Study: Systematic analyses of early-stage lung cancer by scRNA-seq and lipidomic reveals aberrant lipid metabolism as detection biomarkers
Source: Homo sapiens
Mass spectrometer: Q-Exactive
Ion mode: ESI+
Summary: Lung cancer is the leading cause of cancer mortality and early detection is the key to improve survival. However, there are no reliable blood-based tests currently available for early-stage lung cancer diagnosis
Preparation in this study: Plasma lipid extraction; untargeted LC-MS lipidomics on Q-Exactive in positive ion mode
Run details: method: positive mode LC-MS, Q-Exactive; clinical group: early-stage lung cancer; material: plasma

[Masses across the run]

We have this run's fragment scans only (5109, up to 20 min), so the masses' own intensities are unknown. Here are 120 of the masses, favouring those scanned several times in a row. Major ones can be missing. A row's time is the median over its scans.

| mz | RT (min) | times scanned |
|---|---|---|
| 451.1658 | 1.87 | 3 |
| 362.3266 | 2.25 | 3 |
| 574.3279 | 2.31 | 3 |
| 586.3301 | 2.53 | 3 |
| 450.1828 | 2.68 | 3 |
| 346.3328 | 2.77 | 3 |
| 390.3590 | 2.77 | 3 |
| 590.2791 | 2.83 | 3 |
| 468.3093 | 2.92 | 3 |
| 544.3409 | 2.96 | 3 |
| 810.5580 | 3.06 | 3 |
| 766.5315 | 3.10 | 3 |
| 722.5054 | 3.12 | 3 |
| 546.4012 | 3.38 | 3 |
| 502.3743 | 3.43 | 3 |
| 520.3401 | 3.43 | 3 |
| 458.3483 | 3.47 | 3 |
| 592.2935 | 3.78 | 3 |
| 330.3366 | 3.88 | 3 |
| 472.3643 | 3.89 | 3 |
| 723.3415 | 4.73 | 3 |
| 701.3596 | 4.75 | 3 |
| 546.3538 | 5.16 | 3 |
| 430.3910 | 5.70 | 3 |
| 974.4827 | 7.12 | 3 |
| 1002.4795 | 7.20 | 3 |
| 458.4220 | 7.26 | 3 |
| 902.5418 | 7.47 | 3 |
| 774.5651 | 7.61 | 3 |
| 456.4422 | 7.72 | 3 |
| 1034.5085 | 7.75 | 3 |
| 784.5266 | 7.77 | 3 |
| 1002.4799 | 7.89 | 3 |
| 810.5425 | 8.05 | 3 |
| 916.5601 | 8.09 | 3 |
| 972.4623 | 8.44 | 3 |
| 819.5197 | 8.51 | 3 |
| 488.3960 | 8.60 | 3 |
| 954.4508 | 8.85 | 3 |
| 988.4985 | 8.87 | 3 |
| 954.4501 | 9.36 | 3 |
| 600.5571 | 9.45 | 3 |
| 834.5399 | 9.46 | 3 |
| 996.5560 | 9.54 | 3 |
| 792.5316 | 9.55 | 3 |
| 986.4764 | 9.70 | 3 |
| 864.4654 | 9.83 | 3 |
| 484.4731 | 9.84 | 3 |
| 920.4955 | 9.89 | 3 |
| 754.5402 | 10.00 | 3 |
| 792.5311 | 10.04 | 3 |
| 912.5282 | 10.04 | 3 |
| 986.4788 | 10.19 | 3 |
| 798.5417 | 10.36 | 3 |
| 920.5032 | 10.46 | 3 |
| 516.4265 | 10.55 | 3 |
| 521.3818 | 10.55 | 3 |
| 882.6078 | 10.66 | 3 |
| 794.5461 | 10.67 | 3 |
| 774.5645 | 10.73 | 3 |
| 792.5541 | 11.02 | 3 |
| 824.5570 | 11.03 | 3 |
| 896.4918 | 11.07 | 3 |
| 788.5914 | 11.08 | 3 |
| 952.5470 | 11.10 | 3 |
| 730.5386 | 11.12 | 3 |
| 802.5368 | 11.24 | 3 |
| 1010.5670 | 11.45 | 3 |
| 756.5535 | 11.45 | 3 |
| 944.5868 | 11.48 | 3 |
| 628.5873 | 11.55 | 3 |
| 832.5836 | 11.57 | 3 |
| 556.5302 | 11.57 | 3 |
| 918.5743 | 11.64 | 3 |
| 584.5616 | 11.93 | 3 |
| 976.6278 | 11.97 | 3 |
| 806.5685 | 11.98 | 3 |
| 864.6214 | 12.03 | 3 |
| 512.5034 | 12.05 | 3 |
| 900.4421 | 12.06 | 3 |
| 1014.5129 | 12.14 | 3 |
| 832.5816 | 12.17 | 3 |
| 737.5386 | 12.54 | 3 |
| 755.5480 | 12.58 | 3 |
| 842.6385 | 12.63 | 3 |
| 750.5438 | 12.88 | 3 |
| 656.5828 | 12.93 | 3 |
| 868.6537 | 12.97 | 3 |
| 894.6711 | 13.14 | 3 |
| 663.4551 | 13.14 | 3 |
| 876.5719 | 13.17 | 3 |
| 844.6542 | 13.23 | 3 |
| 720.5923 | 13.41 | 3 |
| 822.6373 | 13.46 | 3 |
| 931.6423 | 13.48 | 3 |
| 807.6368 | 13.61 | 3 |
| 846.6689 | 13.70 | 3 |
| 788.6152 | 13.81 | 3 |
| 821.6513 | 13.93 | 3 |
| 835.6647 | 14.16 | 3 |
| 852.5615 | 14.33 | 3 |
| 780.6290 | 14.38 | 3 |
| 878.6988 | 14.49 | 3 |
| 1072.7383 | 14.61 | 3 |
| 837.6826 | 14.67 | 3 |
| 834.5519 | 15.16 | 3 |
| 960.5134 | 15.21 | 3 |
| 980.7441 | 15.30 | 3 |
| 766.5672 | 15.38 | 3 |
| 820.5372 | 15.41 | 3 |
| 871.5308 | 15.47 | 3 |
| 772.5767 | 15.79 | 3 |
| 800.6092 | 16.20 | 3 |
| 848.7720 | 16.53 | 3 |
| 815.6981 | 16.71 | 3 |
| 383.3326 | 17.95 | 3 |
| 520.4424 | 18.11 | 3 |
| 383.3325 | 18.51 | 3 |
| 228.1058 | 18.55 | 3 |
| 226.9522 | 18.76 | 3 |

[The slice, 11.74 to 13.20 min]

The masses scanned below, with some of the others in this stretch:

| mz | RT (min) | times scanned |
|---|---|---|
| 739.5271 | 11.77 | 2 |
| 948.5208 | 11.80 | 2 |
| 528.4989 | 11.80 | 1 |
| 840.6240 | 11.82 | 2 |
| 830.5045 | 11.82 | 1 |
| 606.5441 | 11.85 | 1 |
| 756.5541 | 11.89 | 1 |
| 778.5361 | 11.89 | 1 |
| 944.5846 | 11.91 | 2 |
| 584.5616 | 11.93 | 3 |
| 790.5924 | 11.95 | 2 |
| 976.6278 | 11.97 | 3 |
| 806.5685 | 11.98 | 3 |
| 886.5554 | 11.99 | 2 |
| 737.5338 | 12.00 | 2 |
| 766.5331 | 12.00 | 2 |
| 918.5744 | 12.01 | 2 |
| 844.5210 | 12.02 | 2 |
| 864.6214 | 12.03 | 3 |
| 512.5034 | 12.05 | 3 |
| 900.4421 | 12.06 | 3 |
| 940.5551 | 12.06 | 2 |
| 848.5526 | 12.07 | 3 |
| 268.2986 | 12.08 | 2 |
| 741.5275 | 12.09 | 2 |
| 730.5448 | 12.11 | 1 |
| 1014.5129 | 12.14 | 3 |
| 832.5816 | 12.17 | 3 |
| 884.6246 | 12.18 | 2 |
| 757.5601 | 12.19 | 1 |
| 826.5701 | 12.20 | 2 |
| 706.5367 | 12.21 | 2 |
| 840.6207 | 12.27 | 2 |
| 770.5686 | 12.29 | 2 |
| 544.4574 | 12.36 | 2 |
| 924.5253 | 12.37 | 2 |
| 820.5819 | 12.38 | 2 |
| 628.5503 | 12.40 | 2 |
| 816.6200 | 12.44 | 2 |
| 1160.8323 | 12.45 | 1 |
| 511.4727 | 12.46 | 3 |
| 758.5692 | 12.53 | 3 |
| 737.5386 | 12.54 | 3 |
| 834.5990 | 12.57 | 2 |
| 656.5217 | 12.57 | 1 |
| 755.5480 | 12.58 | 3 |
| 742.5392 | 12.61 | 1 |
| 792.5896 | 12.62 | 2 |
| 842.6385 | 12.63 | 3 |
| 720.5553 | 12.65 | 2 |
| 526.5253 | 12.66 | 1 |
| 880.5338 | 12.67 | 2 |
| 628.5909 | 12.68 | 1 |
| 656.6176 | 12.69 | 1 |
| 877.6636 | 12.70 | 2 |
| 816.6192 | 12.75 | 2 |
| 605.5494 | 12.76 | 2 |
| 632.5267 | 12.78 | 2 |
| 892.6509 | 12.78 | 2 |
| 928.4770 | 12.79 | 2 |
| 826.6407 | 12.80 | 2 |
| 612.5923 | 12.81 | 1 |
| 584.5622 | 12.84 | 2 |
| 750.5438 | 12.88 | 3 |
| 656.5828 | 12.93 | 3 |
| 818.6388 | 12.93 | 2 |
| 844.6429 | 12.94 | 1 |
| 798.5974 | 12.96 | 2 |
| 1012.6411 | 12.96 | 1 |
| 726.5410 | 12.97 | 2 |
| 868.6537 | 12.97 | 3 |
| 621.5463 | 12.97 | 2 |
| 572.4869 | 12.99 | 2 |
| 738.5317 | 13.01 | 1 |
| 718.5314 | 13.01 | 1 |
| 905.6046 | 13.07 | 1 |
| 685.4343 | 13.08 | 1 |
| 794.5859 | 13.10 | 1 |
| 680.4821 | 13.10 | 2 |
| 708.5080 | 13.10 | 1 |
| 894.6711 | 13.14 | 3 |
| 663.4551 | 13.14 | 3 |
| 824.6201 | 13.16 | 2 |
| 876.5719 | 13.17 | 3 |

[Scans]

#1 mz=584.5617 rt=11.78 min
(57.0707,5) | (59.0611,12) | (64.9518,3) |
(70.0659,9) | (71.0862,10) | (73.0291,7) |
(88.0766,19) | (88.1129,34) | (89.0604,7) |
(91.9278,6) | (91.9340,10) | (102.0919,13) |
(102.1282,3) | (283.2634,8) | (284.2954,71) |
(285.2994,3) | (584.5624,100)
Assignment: Ion formula C36H74NO4+; adduct and structure open.
Peak assignments: m/z 584.5624 C36H74NO4+ precursor; m/z 284.2954 C18H38NO+; m/z 283.2634 C18H35O2+; m/z 73.0291 C3H5O2+; m/z 71.0862 C5H11+; m/z 57.0707 C4H9+

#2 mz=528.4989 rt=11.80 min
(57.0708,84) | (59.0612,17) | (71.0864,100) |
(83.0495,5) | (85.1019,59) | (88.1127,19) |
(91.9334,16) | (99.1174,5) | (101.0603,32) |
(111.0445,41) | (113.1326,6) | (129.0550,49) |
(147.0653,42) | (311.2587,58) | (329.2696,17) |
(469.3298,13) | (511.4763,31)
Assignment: Ion formula C32H66NO4+; adduct and structure open. Likely class: Fatty Acyls.
Peak assignments: m/z 511.4763 C32H63O4+; m/z 329.2696 C19H37O4+; m/z 147.0653 C6H11O4+; m/z 129.0550 C6H9O3+; m/z 113.1326 C8H17+; m/z 111.0445 C6H7O2+; m/z 101.0603 C5H9O2+; m/z 99.1174 C7H15+; m/z 85.1019 C6H13+; m/z 83.0495 C5H7O+; m/z 71.0864 C5H11+; m/z 57.0708 C4H9+

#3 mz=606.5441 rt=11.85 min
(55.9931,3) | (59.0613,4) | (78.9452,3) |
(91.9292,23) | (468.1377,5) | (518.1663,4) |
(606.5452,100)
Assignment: Ion formula probably C36H73NNaO4+. This ion alone may not settle the call.

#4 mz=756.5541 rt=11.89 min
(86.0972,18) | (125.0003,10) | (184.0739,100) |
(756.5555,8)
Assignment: phosphatidylcholine; PC 34:3; C42H78NO8P; [M+H]+. Only the total of carbons and double bonds is known.
Peak assignments: m/z 756.5555 C42H79NO8P+ precursor; m/z 184.0739 C5H15NO4P+; m/z 125.0003 C2H6O4P+; m/z 86.0972 C5H12N+

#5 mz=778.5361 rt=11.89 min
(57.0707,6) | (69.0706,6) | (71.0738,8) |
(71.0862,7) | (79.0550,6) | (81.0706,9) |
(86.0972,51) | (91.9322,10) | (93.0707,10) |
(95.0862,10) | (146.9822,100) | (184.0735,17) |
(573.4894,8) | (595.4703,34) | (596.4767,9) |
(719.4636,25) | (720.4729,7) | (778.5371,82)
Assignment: Elutes with scan 4, and together they fit one molecule, C42H78NO8P, as [M+H]+ there and [M+Na]+ here. That would make the ion C42H78NNaO8P+.
Peak assignments: m/z 778.5371 C42H78NNaO8P+ precursor; m/z 719.4636 C39H69NaO8P+; m/z 146.9822 C2H5NaO4P+; m/z 95.0862 C7H11+; m/z 93.0707 C7H9+; m/z 86.0972 C5H12N+; m/z 81.0706 C6H9+; m/z 79.0550 C6H7+; m/z 71.0862 C5H11+; m/z 69.0706 C5H9+; m/z 57.0707 C4H9+

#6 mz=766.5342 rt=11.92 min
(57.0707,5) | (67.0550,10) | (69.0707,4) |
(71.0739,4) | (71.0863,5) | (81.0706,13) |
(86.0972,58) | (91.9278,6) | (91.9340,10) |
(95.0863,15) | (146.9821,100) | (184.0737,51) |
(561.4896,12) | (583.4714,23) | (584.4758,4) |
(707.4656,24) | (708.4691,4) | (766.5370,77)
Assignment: Likely formula C41H78NO8P ([M+Na]+, ion C41H78NNaO8P+).
Peak assignments: m/z 766.5370 C41H78NNaO8P+ precursor; m/z 707.4656 C38H69NaO8P+; m/z 146.9821 C2H5NaO4P+; m/z 95.0863 C7H11+; m/z 86.0972 C5H12N+; m/z 81.0706 C6H9+; m/z 71.0863 C5H11+; m/z 69.0707 C5H9+; m/z 67.0550 C5H7+; m/z 57.0707 C4H9+

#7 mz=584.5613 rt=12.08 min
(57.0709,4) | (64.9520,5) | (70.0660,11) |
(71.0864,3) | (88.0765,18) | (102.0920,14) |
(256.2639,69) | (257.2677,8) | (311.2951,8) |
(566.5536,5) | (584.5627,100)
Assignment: Ion formula probably C36H74NO4+.
Peak assignments: m/z 584.5627 C36H74NO4+ precursor; m/z 566.5536 C36H72NO3+; m/z 311.2951 C20H39O2+; m/z 256.2639 C16H34NO+; m/z 71.0864 C5H11+; m/z 57.0709 C4H9+

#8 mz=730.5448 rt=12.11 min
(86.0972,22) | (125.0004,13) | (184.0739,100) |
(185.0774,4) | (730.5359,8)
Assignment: PC 32:2, C40H76NO8P, [M+H]+ (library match).
Peak assignments: m/z 730.5359 C40H77NO8P+ precursor; m/z 184.0739 C5H15NO4P+; m/z 125.0004 C2H6O4P+; m/z 86.0972 C5H12N+

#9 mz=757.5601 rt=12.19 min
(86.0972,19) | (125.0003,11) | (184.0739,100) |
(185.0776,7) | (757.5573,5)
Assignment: Lipid PC 34:3 (C42H78NO8P, [M+H]+); chains and positions are not fixed. The selected precursor is its M+1 isotope peak.

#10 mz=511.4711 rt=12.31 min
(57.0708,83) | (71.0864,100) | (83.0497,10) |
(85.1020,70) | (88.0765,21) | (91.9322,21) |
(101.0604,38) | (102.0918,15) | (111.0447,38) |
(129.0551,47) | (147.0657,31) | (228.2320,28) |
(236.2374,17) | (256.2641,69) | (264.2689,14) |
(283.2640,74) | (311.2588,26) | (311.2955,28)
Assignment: Low-mass fragments fit 88.0765 C4H10NO+, 85.1020 C6H13+, 71.0864 C5H11+, 57.0708 C4H9+.

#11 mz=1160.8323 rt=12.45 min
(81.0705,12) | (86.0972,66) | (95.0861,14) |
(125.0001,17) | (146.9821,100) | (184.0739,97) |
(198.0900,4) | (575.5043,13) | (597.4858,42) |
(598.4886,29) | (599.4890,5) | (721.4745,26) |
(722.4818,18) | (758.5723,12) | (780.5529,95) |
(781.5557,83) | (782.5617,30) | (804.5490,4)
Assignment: Low-mass fragments fit 95.0861 C7H11+, 86.0972 C5H12N+, 81.0705 C6H9+.

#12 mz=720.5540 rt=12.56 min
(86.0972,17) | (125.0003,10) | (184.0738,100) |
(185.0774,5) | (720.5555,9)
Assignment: Lipid: PC 31:0 (C39H78NO8P, [M+H]+).
Peak assignments: m/z 720.5555 C39H79NO8P+ precursor; m/z 184.0738 C5H15NO4P+; m/z 125.0003 C2H6O4P+; m/z 86.0972 C5H12N+

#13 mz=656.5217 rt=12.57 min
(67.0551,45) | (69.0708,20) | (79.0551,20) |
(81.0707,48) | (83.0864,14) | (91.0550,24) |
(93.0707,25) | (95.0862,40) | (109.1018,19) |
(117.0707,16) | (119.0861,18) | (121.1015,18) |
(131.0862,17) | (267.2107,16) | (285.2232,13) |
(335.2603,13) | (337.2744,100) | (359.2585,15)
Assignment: Ion formula C41H70NO5+; adduct and structure open.
Peak assignments: m/z 359.2585 C23H35O3+; m/z 337.2744 C21H37O3+; m/z 335.2603 C21H35O3+; m/z 285.2232 C20H29O+; m/z 267.2107 C20H27+; m/z 131.0862 C10H11+; m/z 121.1015 C9H13+; m/z 119.0861 C9H11+; m/z 117.0707 C9H9+; m/z 109.1018 C8H13+; m/z 95.0862 C7H11+; m/z 93.0707 C7H9+; m/z 91.0550 C7H7+; m/z 83.0864 C6H11+; m/z 81.0707 C6H9+; m/z 79.0551 C6H7+; m/z 69.0708 C5H9+; m/z 67.0551 C5H7+

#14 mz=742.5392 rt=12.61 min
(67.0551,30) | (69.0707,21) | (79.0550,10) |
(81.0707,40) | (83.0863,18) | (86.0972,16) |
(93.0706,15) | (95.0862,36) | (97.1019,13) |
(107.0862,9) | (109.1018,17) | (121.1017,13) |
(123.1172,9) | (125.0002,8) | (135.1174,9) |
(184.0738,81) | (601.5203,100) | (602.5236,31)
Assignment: Appears at about the same time as scan 12, and the two masses fit one molecule, C39H78NO8P, as [M+H]+ there and [M+Na]+ here. The ion is then C39H78NNaO8P+.
Peak assignments: m/z 601.5203 C37H70NaO4+; m/z 135.1174 C10H15+; m/z 123.1172 C9H15+; m/z 121.1017 C9H13+; m/z 109.1018 C8H13+; m/z 107.0862 C8H11+; m/z 97.1019 C7H13+; m/z 95.0862 C7H11+; m/z 93.0706 C7H9+; m/z 86.0972 C5H12N+; m/z 83.0863 C6H11+; m/z 81.0707 C6H9+; m/z 79.0550 C6H7+; m/z 69.0707 C5H9+; m/z 67.0551 C5H7+

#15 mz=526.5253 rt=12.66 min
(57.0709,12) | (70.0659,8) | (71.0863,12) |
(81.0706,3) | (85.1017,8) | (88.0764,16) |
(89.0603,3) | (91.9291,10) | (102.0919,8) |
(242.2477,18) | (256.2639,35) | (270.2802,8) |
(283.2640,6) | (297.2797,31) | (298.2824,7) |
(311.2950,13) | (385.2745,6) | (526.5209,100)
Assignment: Low-mass fragments fit 89.0603 C4H9O2+, 88.0764 C4H10NO+, 85.1017 C6H13+, 81.0706 C6H9+, 71.0863 C5H11+, 70.0659 C4H8N+, 57.0709 C4H9+. Commonly read as 70.0659 (proline immonium), though other structures fit.

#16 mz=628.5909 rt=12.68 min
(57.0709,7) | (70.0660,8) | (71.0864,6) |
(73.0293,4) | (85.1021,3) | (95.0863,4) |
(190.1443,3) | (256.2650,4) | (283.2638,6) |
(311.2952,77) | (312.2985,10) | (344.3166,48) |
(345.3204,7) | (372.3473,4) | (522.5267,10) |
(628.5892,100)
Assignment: Ranked ion formulas (unconfirmed): C38H78NO5+ 0.54. Assuming C38H78NO5+: peaks explained: 522.5267 C34H68NO2+, 372.3473 C22H46NO3+, 344.3166 C20H42NO3+, 311.2952 C20H39O2+, 283.2638 C18H35O2+, 256.2650 C16H34NO+, 190.1443 C9H20NO3+, 95.0863 C7H11+, 85.1021 C6H13+, 73.0293 C3H5O2+, 71.0864 C5H11+, 57.0709 C4H9+.

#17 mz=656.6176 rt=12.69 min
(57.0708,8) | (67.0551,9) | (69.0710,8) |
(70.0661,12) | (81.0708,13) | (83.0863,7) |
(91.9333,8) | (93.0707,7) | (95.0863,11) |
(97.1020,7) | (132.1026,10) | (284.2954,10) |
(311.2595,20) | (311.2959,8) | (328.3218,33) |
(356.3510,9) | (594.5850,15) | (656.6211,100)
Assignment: Ion formula probably C40H82NO5+.
Peak assignments: m/z 656.6211 C40H82NO5+ precursor; m/z 594.5850 C38H76NO3+; m/z 328.3218 C20H42NO2+; m/z 311.2959 C20H39O2+; m/z 311.2595 C19H35O3+; m/z 284.2954 C18H38NO+; m/z 97.1020 C7H13+; m/z 95.0863 C7H11+; m/z 93.0707 C7H9+; m/z 83.0863 C6H11+; m/z 81.0708 C6H9+; m/z 69.0710 C5H9+; m/z 67.0551 C5H7+; m/z 57.0708 C4H9+

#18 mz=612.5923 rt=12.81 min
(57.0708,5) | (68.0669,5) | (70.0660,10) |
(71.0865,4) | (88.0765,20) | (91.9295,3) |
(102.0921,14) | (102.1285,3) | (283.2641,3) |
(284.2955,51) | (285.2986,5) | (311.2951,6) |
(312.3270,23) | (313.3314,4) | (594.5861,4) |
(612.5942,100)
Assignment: Ion formula probably C38H78NO4+.
Peak assignments: m/z 612.5942 C38H78NO4+ precursor; m/z 594.5861 C38H76NO3+; m/z 312.3270 C20H42NO+; m/z 311.2951 C20H39O2+; m/z 284.2955 C18H38NO+; m/z 283.2641 C18H35O2+; m/z 71.0865 C5H11+; m/z 57.0708 C4H9+

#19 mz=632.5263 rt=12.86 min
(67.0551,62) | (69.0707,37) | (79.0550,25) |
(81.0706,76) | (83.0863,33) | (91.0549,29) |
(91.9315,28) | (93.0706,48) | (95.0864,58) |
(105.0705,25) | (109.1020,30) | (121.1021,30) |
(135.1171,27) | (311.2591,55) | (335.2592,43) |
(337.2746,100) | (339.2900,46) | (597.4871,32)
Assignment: DG 36:5, C39H66O5, [M+NH4]+; diacylglycerol by its class-specific fragments.
Peak assignments: m/z 597.4871 C39H65O4+; m/z 339.2900 C21H39O3+; m/z 337.2746 C21H37O3+; m/z 335.2592 C21H35O3+; m/z 311.2591 C19H35O3+; m/z 135.1171 C10H15+; m/z 121.1021 C9H13+; m/z 109.1020 C8H13+; m/z 105.0705 C8H9+; m/z 95.0864 C7H11+; m/z 93.0706 C7H9+; m/z 91.0549 C7H7+; m/z 83.0863 C6H11+; m/z 81.0706 C6H9+; m/z 79.0550 C6H7+; m/z 69.0707 C5H9+; m/z 67.0551 C5H7+

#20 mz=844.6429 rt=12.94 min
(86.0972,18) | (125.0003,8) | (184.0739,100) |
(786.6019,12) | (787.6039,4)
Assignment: Ion formula probably C47H91NO9P+.
Peak assignments: m/z 786.6019 C44H85NO8P+; m/z 184.0739 C5H15NO4P+; m/z 125.0003 C2H6O4P+; m/z 86.0972 C5H12N+

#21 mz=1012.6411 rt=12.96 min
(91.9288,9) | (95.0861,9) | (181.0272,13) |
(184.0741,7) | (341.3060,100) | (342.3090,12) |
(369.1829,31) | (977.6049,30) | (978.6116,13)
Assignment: Mass differences fit H2O + NH3 to 977.6049. Low-mass fragments fit 95.0861 C7H11+.

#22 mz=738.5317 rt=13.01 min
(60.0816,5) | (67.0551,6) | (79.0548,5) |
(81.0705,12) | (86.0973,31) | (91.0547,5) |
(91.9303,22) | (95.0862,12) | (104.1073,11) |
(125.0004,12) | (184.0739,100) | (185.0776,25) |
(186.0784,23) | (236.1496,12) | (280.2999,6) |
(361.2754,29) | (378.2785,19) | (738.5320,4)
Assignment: Low-mass fragments fit 104.1073 C5H14NO+, 95.0862 C7H11+, 91.0547 C7H7+, 86.0973 C5H12N+, 81.0705 C6H9+, 67.0551 C5H7+.

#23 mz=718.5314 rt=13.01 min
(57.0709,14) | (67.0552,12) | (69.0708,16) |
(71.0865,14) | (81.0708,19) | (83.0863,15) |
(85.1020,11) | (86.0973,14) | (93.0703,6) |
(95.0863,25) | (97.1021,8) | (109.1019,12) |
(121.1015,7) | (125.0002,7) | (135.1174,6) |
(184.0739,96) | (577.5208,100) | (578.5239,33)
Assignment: Ion formula C39H77NO8P+; adduct and structure open.
Peak assignments: m/z 577.5208 C37H69O4+; m/z 184.0739 C5H15NO4P+; m/z 135.1174 C10H15+; m/z 125.0002 C2H6O4P+; m/z 121.1015 C9H13+; m/z 109.1019 C8H13+; m/z 97.1021 C7H13+; m/z 95.0863 C7H11+; m/z 93.0703 C7H9+; m/z 86.0973 C5H12N+; m/z 85.1020 C6H13+; m/z 83.0863 C6H11+; m/z 81.0708 C6H9+; m/z 71.0865 C5H11+; m/z 69.0708 C5H9+; m/z 67.0552 C5H7+; m/z 57.0709 C4H9+

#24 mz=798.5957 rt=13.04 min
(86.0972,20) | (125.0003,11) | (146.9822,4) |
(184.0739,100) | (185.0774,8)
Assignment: Ion formula probably C45H85NO8P+.
Peak assignments: m/z 184.0739 C5H15NO4P+; m/z 125.0003 C2H6O4P+; m/z 86.0972 C5H12N+

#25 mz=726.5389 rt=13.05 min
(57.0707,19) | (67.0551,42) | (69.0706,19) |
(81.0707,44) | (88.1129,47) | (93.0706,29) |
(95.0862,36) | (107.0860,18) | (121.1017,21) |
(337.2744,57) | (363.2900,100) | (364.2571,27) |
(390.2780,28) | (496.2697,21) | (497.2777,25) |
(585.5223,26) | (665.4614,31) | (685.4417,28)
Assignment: Tentatively the lipid PE O-36:4 (C41H76NO7P, [M+H]+).
Peak assignments: m/z 390.2780 C20H41NO4P+; m/z 363.2900 C23H39O3+; m/z 337.2744 C21H37O3+; m/z 121.1017 C9H13+; m/z 107.0860 C8H11+; m/z 95.0862 C7H11+; m/z 93.0706 C7H9+; m/z 88.1129 C5H14N+; m/z 81.0707 C6H9+; m/z 69.0706 C5H9+; m/z 67.0551 C5H7+; m/z 57.0707 C4H9+

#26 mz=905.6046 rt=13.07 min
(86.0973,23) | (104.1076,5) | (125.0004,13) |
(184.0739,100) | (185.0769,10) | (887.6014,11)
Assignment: Ion formula probably C51H87NO10P+. The selected precursor is its M+1 isotope peak.

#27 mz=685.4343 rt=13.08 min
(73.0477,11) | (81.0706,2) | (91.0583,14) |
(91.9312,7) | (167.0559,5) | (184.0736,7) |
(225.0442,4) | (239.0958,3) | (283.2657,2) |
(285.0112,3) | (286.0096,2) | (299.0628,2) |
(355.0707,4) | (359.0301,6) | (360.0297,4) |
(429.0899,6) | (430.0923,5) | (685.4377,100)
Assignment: Reads as siloxane background ion.

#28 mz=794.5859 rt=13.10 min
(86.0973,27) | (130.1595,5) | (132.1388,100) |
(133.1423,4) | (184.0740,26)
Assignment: Low-mass fragments fit 132.1388 C7H18NO+, 86.0973 C5H12N+.

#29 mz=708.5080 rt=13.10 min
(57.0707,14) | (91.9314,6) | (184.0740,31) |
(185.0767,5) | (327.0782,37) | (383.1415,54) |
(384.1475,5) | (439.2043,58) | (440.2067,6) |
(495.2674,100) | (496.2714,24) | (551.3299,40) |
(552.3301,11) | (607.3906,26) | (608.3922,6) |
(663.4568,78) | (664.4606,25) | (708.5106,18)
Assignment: Mass differences fit C2H7N to 663.4568. Low-mass fragments fit 57.0707 C4H9+.

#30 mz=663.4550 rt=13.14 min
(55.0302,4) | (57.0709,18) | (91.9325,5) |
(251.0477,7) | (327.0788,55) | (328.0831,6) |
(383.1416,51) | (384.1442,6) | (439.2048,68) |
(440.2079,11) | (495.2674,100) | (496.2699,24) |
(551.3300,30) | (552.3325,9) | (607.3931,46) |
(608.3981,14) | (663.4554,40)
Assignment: [M+H]+, C42H63O4P, CC(C)(C)c1ccc(OP(=O)(Oc2ccc(C(C)(C)C)cc2C(C)(C)C)Oc2ccc(C(C)(C)C)cc2C(C)(C)C)c(C(C)(C)C)c1, Tris(2,4-di-tert-butylphenyl)phosphate [level 2].
Peak assignments: m/z 663.4554 C42H64O4P+ precursor; m/z 607.3931 C38H56O4P+; m/z 551.3300 C34H48O4P+; m/z 495.2674 C30H40O4P+; m/z 439.2048 C26H32O4P+; m/z 383.1416 C22H24O4P+; m/z 327.0788 C18H16O4P+

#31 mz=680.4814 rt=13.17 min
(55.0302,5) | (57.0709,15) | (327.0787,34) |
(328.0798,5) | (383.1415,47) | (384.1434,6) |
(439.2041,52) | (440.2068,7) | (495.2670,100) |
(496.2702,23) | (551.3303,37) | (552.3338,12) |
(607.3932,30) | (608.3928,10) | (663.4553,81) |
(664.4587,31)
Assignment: Appears at about the same time as scan 30, and the two masses fit one molecule, C42H63O4P, as [M+H]+ there and [M+NH4]+ here. The ion is then C42H67NO4P+.
Peak assignments: m/z 663.4553 C42H64O4P+; m/z 608.3928 C37H55NO4P+; m/z 607.3932 C38H56O4P+; m/z 551.3303 C34H48O4P+; m/z 495.2670 C30H40O4P+; m/z 439.2041 C26H32O4P+; m/z 383.1415 C22H24O4P+; m/z 327.0787 C18H16O4P+; m/z 57.0709 C4H9+

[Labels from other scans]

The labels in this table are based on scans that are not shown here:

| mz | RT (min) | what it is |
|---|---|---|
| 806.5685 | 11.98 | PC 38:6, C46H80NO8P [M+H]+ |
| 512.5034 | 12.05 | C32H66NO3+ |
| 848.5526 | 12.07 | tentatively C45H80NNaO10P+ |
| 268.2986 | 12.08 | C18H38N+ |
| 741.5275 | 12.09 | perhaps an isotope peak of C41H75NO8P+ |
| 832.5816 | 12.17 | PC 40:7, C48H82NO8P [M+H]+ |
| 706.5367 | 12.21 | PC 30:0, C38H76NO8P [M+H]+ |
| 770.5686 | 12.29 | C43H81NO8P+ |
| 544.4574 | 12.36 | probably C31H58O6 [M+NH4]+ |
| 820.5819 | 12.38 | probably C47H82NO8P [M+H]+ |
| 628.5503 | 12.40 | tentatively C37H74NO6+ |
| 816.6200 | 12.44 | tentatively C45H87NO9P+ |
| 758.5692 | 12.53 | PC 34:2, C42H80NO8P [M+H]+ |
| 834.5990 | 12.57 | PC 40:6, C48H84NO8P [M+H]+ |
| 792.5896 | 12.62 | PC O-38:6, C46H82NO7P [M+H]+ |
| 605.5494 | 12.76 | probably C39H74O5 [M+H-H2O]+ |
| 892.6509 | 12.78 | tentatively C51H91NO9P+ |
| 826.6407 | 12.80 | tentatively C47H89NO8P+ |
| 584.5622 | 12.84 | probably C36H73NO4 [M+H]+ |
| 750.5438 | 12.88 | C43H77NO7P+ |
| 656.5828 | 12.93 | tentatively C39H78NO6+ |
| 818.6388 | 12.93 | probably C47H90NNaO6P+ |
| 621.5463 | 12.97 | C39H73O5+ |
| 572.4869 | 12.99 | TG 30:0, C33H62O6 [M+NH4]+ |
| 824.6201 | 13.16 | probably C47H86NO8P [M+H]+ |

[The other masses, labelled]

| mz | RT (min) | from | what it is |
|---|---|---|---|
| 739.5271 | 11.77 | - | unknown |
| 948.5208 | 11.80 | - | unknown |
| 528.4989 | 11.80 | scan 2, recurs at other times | C32H66NO4+ (perhaps background, or a peak's tail) |
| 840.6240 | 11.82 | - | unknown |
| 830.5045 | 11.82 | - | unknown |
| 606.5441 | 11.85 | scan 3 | tentatively C36H73NNaO4+ |
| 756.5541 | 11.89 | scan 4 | PC 34:3, C42H78NO8P [M+H]+ |
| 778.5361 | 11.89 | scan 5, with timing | probably [M+Na]+ of the molecule that gives 756.5541 (PC 34:3) |
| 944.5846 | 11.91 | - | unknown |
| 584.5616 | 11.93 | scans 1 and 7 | C36H74NO4+ |
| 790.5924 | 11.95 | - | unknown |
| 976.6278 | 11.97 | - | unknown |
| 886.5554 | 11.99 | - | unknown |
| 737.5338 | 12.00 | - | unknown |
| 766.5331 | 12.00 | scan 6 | probably C41H78NO8P [M+Na]+ |
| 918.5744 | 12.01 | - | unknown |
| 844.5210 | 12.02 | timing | probably [M+K]+ of the molecule that gives 806.5685 (PC 38:6) |
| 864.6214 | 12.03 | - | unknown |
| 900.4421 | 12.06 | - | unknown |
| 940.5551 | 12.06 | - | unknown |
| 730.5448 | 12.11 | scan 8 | putatively PC 32:2, C40H76NO8P [M+H]+ |
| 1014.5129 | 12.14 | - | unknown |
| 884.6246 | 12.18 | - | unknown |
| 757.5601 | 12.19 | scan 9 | perhaps an isotope peak of C42H79NO8P+ |
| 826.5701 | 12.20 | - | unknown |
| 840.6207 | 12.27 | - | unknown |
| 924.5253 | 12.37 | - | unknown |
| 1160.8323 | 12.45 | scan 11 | unknown |
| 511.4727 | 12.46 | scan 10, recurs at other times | unknown (perhaps background, or a peak's tail) |
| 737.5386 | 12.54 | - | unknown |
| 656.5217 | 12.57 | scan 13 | C41H70NO5+ |
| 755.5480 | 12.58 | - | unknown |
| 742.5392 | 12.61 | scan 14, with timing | probably [M+Na]+ of the molecule that gives 720.5553 (PC 31:0) |
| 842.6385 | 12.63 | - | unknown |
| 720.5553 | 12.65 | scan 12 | PC 31:0, C39H78NO8P [M+H]+ |
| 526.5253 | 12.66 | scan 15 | unknown |
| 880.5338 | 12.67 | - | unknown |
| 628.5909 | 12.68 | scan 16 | unknown |
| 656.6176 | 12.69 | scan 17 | tentatively C40H82NO5+ |
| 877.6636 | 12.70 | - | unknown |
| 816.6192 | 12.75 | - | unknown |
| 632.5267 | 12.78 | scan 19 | DG 36:5, C39H66O5 [M+NH4]+ |
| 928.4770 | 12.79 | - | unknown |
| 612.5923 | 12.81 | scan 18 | tentatively C38H78NO4+ |
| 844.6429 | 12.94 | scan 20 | tentatively C47H91NO9P+ |
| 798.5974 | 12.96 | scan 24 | tentatively C45H85NO8P+ |
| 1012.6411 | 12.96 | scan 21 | unknown |
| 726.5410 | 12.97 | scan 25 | tentatively PE O-36:4, C41H76NO7P [M+H]+ |
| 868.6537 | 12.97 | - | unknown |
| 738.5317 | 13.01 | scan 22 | unknown |
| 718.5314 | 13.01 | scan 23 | C39H77NO8P+ |
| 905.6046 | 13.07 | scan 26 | perhaps an isotope peak of C51H87NO10P+ |
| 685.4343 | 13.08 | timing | probably [M+Na]+ of the molecule that gives 663.4551 (putatively Tris(2,4-di-tert-butylphenyl)phosphate), usually a lab contaminant |
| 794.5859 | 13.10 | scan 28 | unknown |
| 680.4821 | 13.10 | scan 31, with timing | probably [M+NH4]+ of the molecule that gives 663.4551 (putatively Tris(2,4-di-tert-butylphenyl)phosphate), usually a lab contaminant |
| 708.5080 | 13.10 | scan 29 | unknown |
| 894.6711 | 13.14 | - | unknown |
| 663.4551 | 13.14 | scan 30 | putatively Tris(2,4-di-tert-butylphenyl)phosphate, C42H63O4P [M+H]+, usually a lab contaminant |
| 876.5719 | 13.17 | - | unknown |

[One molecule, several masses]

- At 11.89 min, 2 masses probably come from one molecule, PC 34:3 (C42H78NO8P): 756.5541 [M+H]+ and 778.5361 [M+Na]+.
- At 11.98 min, 2 masses probably come from one molecule, PC 38:6 (C46H80NO8P): 806.5685 [M+H]+ and 844.5210 [M+K]+.
- At 12.65 min, 2 masses probably come from one molecule, PC 31:0 (C39H78NO8P): 720.5553 [M+H]+ and 742.5392 [M+Na]+.
- At 13.14 min, 3 masses probably come from one molecule, putatively Tris(2,4-di-tert-butylphenyl)phosphate (C42H63O4P), usually a lab contaminant: 663.4551 [M+H]+, 685.4343 [M+Na]+ and 680.4821 [M+NH4]+.